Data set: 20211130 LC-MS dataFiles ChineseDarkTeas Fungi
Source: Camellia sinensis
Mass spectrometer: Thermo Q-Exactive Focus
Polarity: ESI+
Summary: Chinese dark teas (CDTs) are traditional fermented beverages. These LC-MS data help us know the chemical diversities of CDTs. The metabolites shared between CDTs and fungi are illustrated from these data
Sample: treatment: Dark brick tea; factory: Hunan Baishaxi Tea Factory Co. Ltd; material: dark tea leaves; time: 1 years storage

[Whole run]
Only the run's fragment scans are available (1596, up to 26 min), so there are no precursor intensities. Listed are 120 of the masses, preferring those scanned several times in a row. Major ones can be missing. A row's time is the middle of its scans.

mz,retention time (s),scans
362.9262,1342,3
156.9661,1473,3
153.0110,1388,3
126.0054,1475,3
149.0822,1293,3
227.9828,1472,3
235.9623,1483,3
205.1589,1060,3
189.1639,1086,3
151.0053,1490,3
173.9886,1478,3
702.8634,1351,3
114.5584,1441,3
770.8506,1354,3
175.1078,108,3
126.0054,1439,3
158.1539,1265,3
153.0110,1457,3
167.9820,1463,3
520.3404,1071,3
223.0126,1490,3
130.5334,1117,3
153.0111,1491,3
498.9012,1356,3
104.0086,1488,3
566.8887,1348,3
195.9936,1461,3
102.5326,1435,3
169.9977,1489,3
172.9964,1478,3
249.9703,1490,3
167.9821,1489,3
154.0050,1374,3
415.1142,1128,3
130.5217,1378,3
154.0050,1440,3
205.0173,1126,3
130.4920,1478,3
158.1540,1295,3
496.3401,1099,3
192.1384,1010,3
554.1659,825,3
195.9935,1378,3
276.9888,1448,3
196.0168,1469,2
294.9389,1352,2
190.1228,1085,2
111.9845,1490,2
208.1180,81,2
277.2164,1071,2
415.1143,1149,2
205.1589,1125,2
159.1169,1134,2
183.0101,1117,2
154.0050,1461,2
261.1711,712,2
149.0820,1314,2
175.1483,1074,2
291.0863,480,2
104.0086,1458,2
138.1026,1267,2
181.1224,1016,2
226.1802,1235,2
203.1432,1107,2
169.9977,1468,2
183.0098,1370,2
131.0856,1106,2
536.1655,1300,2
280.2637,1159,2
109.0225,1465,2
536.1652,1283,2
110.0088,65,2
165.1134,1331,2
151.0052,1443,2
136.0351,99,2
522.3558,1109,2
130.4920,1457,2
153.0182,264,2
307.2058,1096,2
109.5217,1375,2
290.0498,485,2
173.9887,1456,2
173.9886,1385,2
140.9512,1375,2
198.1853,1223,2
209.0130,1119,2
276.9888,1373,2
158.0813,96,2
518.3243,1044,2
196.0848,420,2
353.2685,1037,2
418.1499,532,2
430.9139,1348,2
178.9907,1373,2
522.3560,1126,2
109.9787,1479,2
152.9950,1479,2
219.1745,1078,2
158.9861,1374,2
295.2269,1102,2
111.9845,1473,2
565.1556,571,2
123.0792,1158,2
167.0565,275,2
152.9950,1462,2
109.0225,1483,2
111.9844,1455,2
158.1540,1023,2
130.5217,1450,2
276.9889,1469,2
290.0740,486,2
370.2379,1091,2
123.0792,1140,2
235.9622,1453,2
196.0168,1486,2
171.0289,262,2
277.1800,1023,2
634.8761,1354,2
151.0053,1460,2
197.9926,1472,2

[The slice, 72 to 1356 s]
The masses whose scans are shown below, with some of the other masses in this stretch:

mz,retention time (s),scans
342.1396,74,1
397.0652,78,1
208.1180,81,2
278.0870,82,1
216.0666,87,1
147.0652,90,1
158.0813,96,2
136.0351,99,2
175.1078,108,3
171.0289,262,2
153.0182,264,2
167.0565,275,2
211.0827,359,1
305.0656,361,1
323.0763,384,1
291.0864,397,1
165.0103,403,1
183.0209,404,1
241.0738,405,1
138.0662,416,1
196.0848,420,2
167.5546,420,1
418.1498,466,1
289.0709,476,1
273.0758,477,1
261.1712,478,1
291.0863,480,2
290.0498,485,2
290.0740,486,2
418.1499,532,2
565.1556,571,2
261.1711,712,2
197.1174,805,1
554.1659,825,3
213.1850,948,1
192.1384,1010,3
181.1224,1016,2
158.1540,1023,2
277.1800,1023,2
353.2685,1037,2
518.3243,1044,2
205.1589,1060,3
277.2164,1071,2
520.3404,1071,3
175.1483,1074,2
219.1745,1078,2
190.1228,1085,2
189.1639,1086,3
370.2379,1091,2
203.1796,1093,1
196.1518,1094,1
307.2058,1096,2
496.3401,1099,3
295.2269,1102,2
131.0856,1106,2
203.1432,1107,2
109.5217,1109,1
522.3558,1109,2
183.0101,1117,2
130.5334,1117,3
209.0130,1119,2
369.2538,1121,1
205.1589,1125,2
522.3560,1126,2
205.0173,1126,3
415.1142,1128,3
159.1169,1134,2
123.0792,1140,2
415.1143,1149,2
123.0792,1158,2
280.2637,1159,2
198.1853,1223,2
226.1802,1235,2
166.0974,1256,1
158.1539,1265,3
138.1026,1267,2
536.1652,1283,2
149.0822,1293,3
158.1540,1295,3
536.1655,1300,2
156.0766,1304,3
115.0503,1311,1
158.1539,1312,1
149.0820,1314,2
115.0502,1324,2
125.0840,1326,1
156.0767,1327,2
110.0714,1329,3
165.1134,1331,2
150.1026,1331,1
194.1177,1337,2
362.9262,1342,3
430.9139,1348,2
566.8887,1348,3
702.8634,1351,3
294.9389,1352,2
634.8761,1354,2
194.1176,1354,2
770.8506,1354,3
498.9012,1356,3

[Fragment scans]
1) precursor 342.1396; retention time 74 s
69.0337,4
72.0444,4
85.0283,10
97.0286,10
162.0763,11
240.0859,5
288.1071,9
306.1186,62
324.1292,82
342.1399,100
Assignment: Likely formula C12H23NO10 ([M+H]+, ion C12H24NO10+).
Annotated peaks:
- 69.0337 = C4H5O+
- 72.0444 = C3H6NO+
- 85.0283 = C4H5O2+
- 97.0286 = C5H5O2+
- 162.0763 = C6H12NO4+
- 306.1186 = C12H20NO8+
- 324.1292 = C12H22NO9+
- 342.1399 = precursor
Candidates for C12H23NO10 [M+H]+, with the chance of each:
- 6-(alpha-glucosaminyl)-1D-myo-inositol, NC1C(OC2C(O)C(O)C(O)C(O)C2O)OC(CO)C(O)C1O 0.07
- O=CC(NCC(=O)C(O)C(O)C(O)CO)C(O)C(O)C(O)CO (in silico) 0.05
- NC1C(OC(C(O)C=O)C(O)C(O)CO)OC(CO)C(O)C1O 0.04
- O=C(CNC1C(O)OC(CO)C(O)C1O)C(O)C(O)C(O)CO 0.03
- NC(C=O)C(O)C(OC1OC(CO)C(O)C(O)C1O)C(O)CO 0.03
- something else 0.78

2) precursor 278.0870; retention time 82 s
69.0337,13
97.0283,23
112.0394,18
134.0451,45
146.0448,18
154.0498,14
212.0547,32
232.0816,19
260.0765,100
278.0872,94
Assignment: Ion formula C10H16NO8+; adduct and structure open. Class: Carboxylic acids and derivatives.
Annotated peaks:
- 69.0337 = C4H5O+
- 97.0283 = C5H5O2+
- 112.0394 = C5H6NO2+
- 134.0451 = C4H8NO4+
- 146.0448 = C5H8NO4+
- 154.0498 = C7H8NO3+
- 232.0816 = C9H14NO6+
- 260.0765 = C10H14NO7+
- 278.0872 = precursor
Candidates for C10H17NO9 [M+H-H2O]+, with the chance of each:
- O=CC(NC(CC(=O)O)C(=O)O)C(O)C(O)C(O)CO 0.06
- O=C(O)CC(NCC(=O)C(O)C(O)C(O)CO)C(=O)O 0.05
- something else 0.89

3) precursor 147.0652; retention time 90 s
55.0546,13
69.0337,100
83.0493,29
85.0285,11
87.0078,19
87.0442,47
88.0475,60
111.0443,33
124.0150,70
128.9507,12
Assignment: Ion formula C6H11O4+; adduct and structure open. May be an in-source fragment.
Annotated peaks:
- 55.0546 = C4H7+
- 69.0337 = C4H5O+
- 83.0493 = C5H7O+
- 85.0285 = C4H5O2+
- 87.0078 = C3H3O3+
- 87.0442 = C4H7O2+
- 111.0443 = C6H7O2+

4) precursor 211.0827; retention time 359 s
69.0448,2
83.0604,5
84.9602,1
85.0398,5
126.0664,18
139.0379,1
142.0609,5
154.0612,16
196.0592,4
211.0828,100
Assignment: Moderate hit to 1,3,7-trimethyluric acid, Cn1c(=O)c2c([nH]c(=O)n2C)n(C)c1=O; C8H10N4O3 as [M+H]+. The formula is firmer than the structure.
Annotated peaks:
- 69.0448 = C3H5N2+
- 83.0604 = C4H7N2+
- 85.0398 = C3H5N2O+
- 126.0664 = C5H8N3O+
- 142.0609 = C5H8N3O2+
- 154.0612 = C6H8N3O2+
- 196.0592 = C7H8N4O3+•
- 211.0828 = precursor

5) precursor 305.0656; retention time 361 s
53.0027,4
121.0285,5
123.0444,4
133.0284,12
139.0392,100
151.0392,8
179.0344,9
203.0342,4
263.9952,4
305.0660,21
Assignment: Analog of teadenol A (C=C1C=C(C(=O)O)OC2Cc3c(O)cc(O)cc3OC12); mass difference +27.9949, +CO. That gives C15H12O7 ([M+H]+). The scaffold is a hypothesis.
Annotated peaks:
- 121.0285 = C7H5O2+
- 123.0444 = C7H7O2+
- 133.0284 = C8H5O2+
- 139.0392 = C7H7O3+
- 151.0392 = C8H7O3+
- 179.0344 = C9H7O4+
- 305.0660 = precursor

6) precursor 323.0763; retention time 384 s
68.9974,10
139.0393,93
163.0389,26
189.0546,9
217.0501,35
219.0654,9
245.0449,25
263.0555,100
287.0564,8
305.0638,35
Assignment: Likely formula C15H14O8 ([M+H]+, ion C15H15O8+).
Annotated peaks:
- 68.9974 = C3HO2+
- 139.0393 = C7H7O3+
- 163.0389 = C9H7O3+
- 189.0546 = C11H9O3+
- 217.0501 = C12H9O4+
- 219.0654 = C12H11O4+
- 245.0449 = C13H9O5+
- 263.0555 = C13H11O6+
- 287.0564 = C15H11O6+
Candidates for C15H14O8 [M+H]+, with the chance of each:
- O=C(O)CC1OC(=O)C=C1C1Oc2cc(O)cc(O)c2CC1O 0.09
- O=C1C=C(C2Oc3cc(O)cc(O)c3CC2O)CC(C(=O)O)O1 0.09
- O=C(O)CC12OC(=O)CC1OC1Cc3c(O)cc(O)cc3OC12 0.09
- 2-(3,4-dihydroxyphenyl)-4H-chromene-2,3,3,5,7-pentol, Oc1cc(O)c2c(c1)OC(O)(c1ccc(O)c(O)c1)C(O)(O)C2 0.04
- Leucodelphinidin, Oc1cc(O)c2c(c1)OC(c1cc(O)c(O)c(O)c1)C(O)C2O 0.03
- something else 0.66

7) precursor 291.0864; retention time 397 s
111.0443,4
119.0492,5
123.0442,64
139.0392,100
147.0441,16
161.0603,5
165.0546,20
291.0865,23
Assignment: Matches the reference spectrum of epicatechin. Formula C15H14O6, ion [M+H]+, structure C1(O)Cc2c(O)cc(O)cc2OC1c1ccc(O)c(O)c1. The isomer 3`,4,4`,5,7-Pentahydroxyflavan (Oc1cc(O)c2c(c1)OC(c1ccc(O)c(O)c1)CC2O) fits about as well.
Annotated peaks:
- 111.0443 = C6H7O2+
- 119.0492 = C8H7O+
- 123.0442 = C7H7O2+
- 139.0392 = C7H7O3+
- 147.0441 = C9H7O2+
- 161.0603 = C10H9O2+
- 165.0546 = C9H9O3+
- 291.0865 = precursor

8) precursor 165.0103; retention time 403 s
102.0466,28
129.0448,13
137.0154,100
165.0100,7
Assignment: Ion formula C9H6ClO+; adduct and structure open.
Annotated peaks:
- 102.0466 = C8H6+•
- 137.0154 = C8H6Cl+
- 165.0100 = precursor

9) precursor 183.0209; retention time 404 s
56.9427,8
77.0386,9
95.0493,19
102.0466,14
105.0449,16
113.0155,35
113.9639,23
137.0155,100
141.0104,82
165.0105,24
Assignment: Likely formula C9H7ClO2 ([M+H]+, ion C9H8ClO2+).
Annotated peaks:
- 77.0386 = C6H5+
- 95.0493 = C6H7O+
- 102.0466 = C8H6+•
- 113.0155 = C6H6Cl+
- 137.0155 = C8H6Cl+
- 141.0104 = C7H6ClO+
- 165.0105 = C9H6ClO+

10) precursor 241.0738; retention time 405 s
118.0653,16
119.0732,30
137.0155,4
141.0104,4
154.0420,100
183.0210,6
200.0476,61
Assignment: Ion formula C11H14ClN2O2+; adduct and structure open. Class: Carboxylic acids and derivatives.
Annotated peaks:
- 118.0653 = C8H8N+
- 119.0732 = C8H9N+•
- 154.0420 = C8H9ClN+
- 183.0210 = C9H8ClO2+
- 200.0476 = C9H11ClNO2+

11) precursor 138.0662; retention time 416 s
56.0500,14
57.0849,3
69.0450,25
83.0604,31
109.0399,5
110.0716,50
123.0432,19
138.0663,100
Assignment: Ion formula C6H8N3O+; adduct and structure open.
Annotated peaks:
- 56.0500 = C3H6N+
- 69.0450 = C3H5N2+
- 83.0604 = C4H7N2+
- 109.0399 = C5H5N2O+
- 110.0716 = C5H8N3+
- 123.0432 = C5H5N3O+•
- 138.0663 = precursor

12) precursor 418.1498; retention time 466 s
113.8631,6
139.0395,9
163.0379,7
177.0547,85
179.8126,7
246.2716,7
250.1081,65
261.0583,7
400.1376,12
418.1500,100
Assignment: CCN1C(=O)CCC1c1c(O)cc(O)c2c1OC(c1cc(O)c(O)c(O)c1)C(O)C2 or a close isomer (C21H23NO8, [M+H]+). Class: Flavonoids.
Annotated peaks:
- 139.0395 = C7H7O3+
- 177.0547 = C10H9O3+
- 250.1081 = C13H16NO4+
- 418.1500 = precursor
Candidates for C21H23NO8 [M+H]+, with the chance of each:
- CCN1C(=O)CCC1c1c(O)cc(O)c2c1OC(c1cc(O)c(O)c(O)c1)C(O)C2 0.23
- something else 0.77

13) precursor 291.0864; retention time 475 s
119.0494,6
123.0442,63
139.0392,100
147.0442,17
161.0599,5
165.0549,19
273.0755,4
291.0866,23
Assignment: Neutral formula C15H14O6 ([M+H]+); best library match epicatechin, SMILES Oc1cc(O)c2c(c1)OC(c1ccc(O)c(O)c1)C(O)C2. Ambiguous: 3`,4,4`,5,7-Pentahydroxyflavan (Oc1cc(O)c2c(c1)OC(c1ccc(O)c(O)c1)CC2O) fits too. (Phenylpropanoids and polyketides > Flavonoids).
Annotated peaks:
- 119.0494 = C8H7O+
- 123.0442 = C7H7O2+
- 139.0392 = C7H7O3+
- 147.0442 = C9H7O2+
- 161.0599 = C10H9O2+
- 165.0549 = C9H9O3+
- 273.0755 = C15H13O5+
- 291.0866 = precursor

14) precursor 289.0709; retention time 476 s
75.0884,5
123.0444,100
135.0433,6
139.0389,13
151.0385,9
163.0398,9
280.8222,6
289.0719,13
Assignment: Likely formula C15H12O6 ([M+H]+, ion C15H13O6+).
Annotated peaks:
- 123.0444 = C7H7O2+
- 139.0389 = C7H7O3+
- 151.0385 = C8H7O3+
- 163.0398 = C9H7O3+
- 289.0719 = precursor
Candidates, with the chance of each:
- O=C1Cc2c(O)cc(O)cc2OC1c1ccc(O)c(O)c1 as [M+H]+ 0.11
- Leucocyanidin, Oc1cc(O)c2c(c1)OC(c1ccc(O)c(O)c1)C(O)C2O as [M+H-H2O]+ 0.06
- something else 0.83

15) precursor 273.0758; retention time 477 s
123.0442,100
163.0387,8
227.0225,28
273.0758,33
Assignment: Appears at about the same time as scan 13, and the two masses fit one molecule, C15H14O6, as [M+H]+ there and [M+H-H2O]+ here. So this ion is probably C15H13O5+.
Annotated peaks:
- 123.0442 = C7H7O2+
- 163.0387 = C9H7O3+
- 273.0758 = precursor

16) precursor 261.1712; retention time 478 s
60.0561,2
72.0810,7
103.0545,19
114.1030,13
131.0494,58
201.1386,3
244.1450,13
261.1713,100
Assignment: Likely formula C14H20N4O ([M+H]+, ion C14H21N4O+). Class: Cinnamic acids and derivatives.
Annotated peaks:
- 72.0810 = C4H10N+
- 103.0545 = C8H7+
- 114.1030 = C5H12N3+
- 131.0494 = C9H7O+
- 201.1386 = C13H17N2+
- 244.1450 = C14H18N3O+
- 261.1713 = precursor
Candidates for C14H20N4O [M+H]+, with the chance of each:
- N-[4-(diaminomethylideneamino)butyl]-3-phenylprop-2-enamide, N=C(N)NCCCCNC(=O)C=Cc1ccccc1 (in silico) 0.23
- something else 0.77

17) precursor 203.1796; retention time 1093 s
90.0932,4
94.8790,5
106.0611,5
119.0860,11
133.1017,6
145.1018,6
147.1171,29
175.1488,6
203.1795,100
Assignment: 2,6-di-tert-butyl-4-methylphenol, Cc1cc(C(C)(C)C)c(O)c(C(C)(C)C)c1; C15H24O, [M+H-H2O]+. No standard was run.
Annotated peaks:
- 119.0860 = C9H11+
- 133.1017 = C10H13+
- 145.1018 = C11H13+
- 147.1171 = C11H15+
- 175.1488 = C13H19+
- 203.1795 = precursor
Candidates for C15H24O [M+H-H2O]+, with the chance of each:
- 2,6-di-tert-butyl-4-methylphenol, Cc1cc(C(C)(C)C)c(O)c(C(C)(C)C)c1 0.96
- something else 0.04

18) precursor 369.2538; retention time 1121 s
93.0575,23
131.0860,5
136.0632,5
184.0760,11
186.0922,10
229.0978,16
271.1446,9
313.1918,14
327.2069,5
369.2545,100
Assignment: Best formula C23H32N2O2 as [M+H]+; not identified further.
Annotated peaks:
- 93.0575 = C6H7N+•
- 131.0860 = C10H11+
- 136.0632 = C7H8N2O+•
- 184.0760 = C12H10NO+
- 186.0922 = C12H12NO+
- 229.0978 = C13H13N2O2+
- 271.1446 = C16H19N2O2+
- 313.1918 = C19H25N2O2+
- 327.2069 = C20H27N2O2+
- 369.2545 = precursor

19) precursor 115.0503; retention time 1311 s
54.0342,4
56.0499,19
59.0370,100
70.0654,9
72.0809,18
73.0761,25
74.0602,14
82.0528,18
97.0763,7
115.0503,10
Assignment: Best ion formula, uncertain: C4H7N2O2+.
Annotated peaks:
- 56.0499 = C3H6N+
- 115.0503 = precursor

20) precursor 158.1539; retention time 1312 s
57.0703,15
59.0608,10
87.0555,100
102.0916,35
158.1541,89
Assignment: Likely formula C9H19NO ([M+H]+, ion C9H20NO+).

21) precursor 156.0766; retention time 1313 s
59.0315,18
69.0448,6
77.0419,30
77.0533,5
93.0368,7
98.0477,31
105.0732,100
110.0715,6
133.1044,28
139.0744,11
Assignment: Best ion formula, uncertain: C6H10N3O2+. This scan alone may not settle the call. Much of the strong signal is not assigned to this ion.

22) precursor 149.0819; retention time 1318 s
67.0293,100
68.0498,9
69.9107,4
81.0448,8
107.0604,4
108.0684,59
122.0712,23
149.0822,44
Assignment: Likely formula C7H8N4 ([M+H]+, ion C7H9N4+).
Annotated peaks:
- 67.0293 = C3H3N2+
- 68.0498 = C4H6N+
- 81.0448 = C4H5N2+
- 107.0604 = C6H7N2+
- 108.0684 = C6H8N2+•
- 122.0712 = C6H8N3+
- 149.0822 = precursor
Candidates for C7H8N4 [M+H]+, with the chance of each:
- (2,6-dimethylpyrimidin-4-yl)cyanamide, Cc1cc(NC#N)nc(C)n1 0.15
- 5,7-dimethyl-[1,2,4]triazolo[1,5-a]pyrimidine, Cc1cc(C)n2ncnc2n1 0.10
- 5,7-dimethyl-[1,2,4]triazolo[4,3-c]pyrimidine, Cc1cc2nncn2c(C)n1 0.05
- 5,7-Dimethyl-[1,2,4]triazolo[4,3-a]pyrimidine, Cc1cc(C)n2cnnc2n1 0.03
- something else 0.67

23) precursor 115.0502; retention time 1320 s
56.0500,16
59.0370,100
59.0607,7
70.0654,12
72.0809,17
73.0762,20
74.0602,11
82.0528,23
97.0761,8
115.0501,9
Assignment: Best ion formula, uncertain: C4H7N2O2+.
Annotated peaks:
- 56.0500 = C3H6N+
- 59.0607 = C2H7N2+
- 115.0501 = precursor

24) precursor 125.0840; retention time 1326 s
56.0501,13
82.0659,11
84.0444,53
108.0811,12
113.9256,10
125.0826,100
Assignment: Low-mass fragments fit 108.0811 C7H10N+, 84.0444 C4H6NO+. Possible markers: 84.0444 (glutamate or glutamine fragment).

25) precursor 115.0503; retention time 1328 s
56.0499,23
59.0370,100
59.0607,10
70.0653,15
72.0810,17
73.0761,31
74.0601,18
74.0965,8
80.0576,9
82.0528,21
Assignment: Best ion formula, uncertain: C4H7N2O2+.
Annotated peaks:
- 56.0499 = C3H6N+
- 59.0607 = C2H7N2+

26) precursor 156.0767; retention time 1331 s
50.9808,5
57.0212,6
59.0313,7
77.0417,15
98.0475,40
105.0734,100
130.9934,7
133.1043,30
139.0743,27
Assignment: Best ion formula, uncertain: C6H10N3O2+. This scan alone may not settle the call. Much of the strong signal is not assigned to this ion.

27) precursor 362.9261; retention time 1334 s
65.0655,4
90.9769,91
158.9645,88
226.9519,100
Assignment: Likely salt cluster ion.

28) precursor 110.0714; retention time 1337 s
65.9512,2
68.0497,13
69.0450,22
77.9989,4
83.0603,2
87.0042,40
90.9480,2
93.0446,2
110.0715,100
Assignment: Best ion formula, uncertain: C5H8N3+.

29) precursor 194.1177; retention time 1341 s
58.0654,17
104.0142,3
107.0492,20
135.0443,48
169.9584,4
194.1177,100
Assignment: Tentatively (4-carboxyphenyl)methyl-trimethylazanium, C[N+](C)(C)Cc1ccc(C(=O)O)cc1 or a related isomer (C11H16NO2, [M]+).
Annotated peaks:
- 58.0654 = C3H8N+
- 107.0492 = C7H7O+
- 135.0443 = C8H7O2+
- 194.1177 = precursor
Candidates for C11H16NO2 [M]+, with the chance of each:
- (4-carboxyphenyl)methyl-trimethylazanium, C[N+](C)(C)Cc1ccc(C(=O)O)cc1 0.34
- (3-carboxyphenyl)methyl-trimethylazanium, C[N+](C)(C)Cc1cccc(C(=O)O)c1 0.06
- something else 0.60

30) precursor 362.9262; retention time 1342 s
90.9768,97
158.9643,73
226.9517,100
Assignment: Likely salt cluster ion.

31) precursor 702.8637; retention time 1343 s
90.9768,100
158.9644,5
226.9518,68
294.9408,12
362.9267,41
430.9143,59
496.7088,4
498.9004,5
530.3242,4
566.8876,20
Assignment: Likely salt cluster ion.

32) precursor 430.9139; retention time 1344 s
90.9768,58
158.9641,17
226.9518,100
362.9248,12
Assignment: Likely salt cluster ion.

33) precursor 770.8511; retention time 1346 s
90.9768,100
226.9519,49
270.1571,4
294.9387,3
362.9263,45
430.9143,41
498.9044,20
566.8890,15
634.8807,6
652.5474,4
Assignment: Likely salt cluster ion.

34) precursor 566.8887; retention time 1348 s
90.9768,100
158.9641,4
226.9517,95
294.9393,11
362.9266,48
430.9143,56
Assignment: Likely salt cluster ion.

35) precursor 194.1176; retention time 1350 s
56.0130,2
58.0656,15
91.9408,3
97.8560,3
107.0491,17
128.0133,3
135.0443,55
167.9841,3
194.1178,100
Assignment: Tentatively (4-carboxyphenyl)methyl-trimethylazanium, C[N+](C)(C)Cc1ccc(C(=O)O)cc1 or a related isomer (C11H16NO2, [M]+).
Annotated peaks:
- 56.0130 = C2H2NO+
- 58.0656 = C3H8N+
- 107.0491 = C7H7O+
- 135.0443 = C8H7O2+
- 194.1178 = precursor
Candidates for C11H16NO2 [M]+, with the chance of each:
- (4-carboxyphenyl)methyl-trimethylazanium, C[N+](C)(C)Cc1ccc(C(=O)O)cc1 0.34
- (3-carboxyphenyl)methyl-trimethylazanium, C[N+](C)(C)Cc1cccc(C(=O)O)c1 0.06
- something else 0.60

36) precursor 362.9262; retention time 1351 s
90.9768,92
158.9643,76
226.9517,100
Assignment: Likely salt cluster ion.

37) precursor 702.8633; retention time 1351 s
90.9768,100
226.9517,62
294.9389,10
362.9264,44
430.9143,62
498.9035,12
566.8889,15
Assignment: Likely salt cluster ion.

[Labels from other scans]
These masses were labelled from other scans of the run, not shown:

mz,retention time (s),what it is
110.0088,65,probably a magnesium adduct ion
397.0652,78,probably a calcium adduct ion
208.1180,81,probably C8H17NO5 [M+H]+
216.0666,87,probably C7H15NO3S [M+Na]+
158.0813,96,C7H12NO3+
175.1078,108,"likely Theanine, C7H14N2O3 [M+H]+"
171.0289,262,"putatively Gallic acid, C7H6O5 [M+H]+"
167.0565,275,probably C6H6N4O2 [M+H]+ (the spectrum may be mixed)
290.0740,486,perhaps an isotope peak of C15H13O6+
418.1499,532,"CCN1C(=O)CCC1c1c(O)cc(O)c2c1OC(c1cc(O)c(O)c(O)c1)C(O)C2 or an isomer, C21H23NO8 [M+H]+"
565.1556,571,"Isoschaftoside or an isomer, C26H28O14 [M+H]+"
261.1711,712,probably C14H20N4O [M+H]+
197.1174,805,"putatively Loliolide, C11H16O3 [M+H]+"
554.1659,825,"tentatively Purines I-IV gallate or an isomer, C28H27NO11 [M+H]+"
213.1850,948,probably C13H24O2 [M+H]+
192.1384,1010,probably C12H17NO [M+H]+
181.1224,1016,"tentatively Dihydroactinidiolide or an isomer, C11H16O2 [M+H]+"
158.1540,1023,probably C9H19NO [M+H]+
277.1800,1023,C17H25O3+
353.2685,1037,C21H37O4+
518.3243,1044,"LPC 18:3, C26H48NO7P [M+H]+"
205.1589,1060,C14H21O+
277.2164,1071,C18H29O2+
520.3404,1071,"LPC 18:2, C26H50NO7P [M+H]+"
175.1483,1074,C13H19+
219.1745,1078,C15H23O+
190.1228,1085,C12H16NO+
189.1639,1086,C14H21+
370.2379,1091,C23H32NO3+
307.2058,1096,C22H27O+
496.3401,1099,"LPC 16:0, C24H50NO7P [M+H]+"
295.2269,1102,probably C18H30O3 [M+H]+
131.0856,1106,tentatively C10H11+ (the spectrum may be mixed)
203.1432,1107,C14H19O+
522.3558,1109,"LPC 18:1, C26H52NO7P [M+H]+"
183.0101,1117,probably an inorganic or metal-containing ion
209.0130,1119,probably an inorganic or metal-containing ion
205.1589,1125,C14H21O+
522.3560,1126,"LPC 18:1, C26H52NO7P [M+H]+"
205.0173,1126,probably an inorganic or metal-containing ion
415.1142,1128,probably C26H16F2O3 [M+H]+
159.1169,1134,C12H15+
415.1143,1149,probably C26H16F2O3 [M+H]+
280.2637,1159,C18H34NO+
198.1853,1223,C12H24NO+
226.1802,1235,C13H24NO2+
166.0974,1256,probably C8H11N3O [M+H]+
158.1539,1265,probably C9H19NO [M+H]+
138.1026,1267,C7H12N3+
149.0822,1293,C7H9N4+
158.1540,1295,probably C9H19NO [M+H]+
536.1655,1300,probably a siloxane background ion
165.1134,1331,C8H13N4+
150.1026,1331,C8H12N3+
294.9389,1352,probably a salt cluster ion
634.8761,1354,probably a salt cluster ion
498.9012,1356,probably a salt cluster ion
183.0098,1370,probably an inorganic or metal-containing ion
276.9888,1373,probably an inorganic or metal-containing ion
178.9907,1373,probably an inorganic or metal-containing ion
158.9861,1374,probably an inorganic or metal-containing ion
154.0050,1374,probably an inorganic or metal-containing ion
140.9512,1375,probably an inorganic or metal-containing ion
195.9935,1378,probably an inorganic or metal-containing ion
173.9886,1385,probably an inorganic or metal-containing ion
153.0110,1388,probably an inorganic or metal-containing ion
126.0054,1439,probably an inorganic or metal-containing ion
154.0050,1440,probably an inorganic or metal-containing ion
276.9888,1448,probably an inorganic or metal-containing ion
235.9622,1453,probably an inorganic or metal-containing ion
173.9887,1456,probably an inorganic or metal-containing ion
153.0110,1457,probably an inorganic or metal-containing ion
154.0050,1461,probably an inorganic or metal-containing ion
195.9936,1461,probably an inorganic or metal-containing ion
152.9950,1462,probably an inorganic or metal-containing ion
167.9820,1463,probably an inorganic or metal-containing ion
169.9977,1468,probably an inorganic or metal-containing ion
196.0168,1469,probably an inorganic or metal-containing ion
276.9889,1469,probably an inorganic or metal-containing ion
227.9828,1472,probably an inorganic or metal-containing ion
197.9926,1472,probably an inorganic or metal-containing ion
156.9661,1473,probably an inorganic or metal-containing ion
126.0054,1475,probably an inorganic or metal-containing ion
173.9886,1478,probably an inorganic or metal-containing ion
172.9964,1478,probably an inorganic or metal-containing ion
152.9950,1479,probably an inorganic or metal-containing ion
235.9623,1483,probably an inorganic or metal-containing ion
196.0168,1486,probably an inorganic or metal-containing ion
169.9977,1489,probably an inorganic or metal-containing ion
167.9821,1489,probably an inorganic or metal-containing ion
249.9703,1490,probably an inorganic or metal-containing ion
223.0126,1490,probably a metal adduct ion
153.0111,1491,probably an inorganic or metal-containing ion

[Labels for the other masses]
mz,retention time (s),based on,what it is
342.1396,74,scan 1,probably C12H23NO10 [M+H]+
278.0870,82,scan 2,C10H16NO8+
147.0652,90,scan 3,C6H11O4+
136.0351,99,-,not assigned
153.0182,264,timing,probably [M+H-H2O]+ of the molecule that gives 171.0289 (putatively Gallic acid)
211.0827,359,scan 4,"tentatively 1,3,7-trimethyluric acid or an isomer, C8H10N4O3 [M+H]+"
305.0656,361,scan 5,probably C15H12O7 [M+H]+
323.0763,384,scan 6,probably C15H14O8 [M+H]+
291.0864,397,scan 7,"putatively epicatechin or an isomer, C15H14O6 [M+H]+"
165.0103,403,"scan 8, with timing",probably [M+H-H2O]+ of the molecule that gives 183.0209 (C9H7ClO2)
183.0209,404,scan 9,probably C9H7ClO2 [M+H]+
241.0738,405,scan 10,C11H14ClN2O2+
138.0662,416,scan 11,C6H8N3O+
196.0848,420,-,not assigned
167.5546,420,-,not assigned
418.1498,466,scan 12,"CCN1C(=O)CCC1c1c(O)cc(O)c2c1OC(c1cc(O)c(O)c(O)c1)C(O)C2 or an isomer, C21H23NO8 [M+H]+"
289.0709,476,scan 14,probably C15H12O6 [M+H]+
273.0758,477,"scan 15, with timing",probably [M+H-H2O]+ of the molecule that gives 291.0863 (putatively epicatechin or an isomer)
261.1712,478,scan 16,probably C14H20N4O [M+H]+
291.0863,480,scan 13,"putatively epicatechin or an isomer, C15H14O6 [M+H]+"
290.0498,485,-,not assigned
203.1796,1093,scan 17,"2,6-di-tert-butyl-4-methylphenol, C15H24O [M+H-H2O]+, usually a lab contaminant"
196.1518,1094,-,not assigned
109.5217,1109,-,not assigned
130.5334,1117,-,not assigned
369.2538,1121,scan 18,probably C23H32N2O2 [M+H]+
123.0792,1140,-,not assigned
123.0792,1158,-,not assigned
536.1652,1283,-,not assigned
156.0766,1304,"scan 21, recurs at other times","tentatively C6H10N3O2+ (the spectrum may be mixed) (perhaps background, or a peak's tail)"
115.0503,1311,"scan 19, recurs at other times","tentatively C4H7N2O2+ (perhaps background, or a peak's tail)"
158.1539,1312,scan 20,probably C9H19NO [M+H]+
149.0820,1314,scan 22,probably C7H8N4 [M+H]+
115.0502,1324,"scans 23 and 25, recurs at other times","tentatively C4H7N2O2+ (perhaps background, or a peak's tail)"
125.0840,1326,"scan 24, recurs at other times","not assigned (perhaps background, or a peak's tail)"
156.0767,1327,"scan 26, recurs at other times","tentatively C6H10N3O2+ (the spectrum may be mixed) (perhaps background, or a peak's tail)"
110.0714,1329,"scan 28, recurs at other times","tentatively C5H8N3+ (perhaps background, or a peak's tail)"
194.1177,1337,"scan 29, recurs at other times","tentatively (4-carboxyphenyl)methyl-trimethylazanium or an isomer, C11H16NO2 [M]+, usually a lab contaminant (perhaps background, or a peak's tail)"
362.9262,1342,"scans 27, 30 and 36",probably a salt cluster ion
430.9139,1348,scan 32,probably a salt cluster ion
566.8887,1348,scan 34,probably a salt cluster ion
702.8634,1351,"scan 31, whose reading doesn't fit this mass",not assigned
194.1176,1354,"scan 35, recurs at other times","tentatively (4-carboxyphenyl)methyl-trimethylazanium or an isomer, C11H16NO2 [M]+, usually a lab contaminant (perhaps background, or a peak's tail)"
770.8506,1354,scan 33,probably a salt cluster ion
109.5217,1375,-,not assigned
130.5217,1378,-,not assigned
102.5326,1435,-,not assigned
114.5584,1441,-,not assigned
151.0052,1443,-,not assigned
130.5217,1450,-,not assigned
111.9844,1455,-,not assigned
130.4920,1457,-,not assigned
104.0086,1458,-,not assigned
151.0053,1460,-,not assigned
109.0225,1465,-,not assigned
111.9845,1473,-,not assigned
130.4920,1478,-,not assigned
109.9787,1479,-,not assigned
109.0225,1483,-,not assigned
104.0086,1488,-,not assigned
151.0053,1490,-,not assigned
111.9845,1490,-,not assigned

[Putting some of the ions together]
- At 262 s, 2 masses probably come from one molecule, putatively Gallic acid (C7H6O5): 171.0289 [M+H]+ and 153.0182 [M+H-H2O]+.
- At 404 s, 2 masses probably come from one molecule, C9H7ClO2: 183.0209 [M+H]+ and 165.0103 [M+H-H2O]+.
- At 480 s, 2 masses probably come from one molecule, putatively epicatechin or an isomer (C15H14O6): 291.0863 [M+H]+ and 273.0758 [M+H-H2O]+.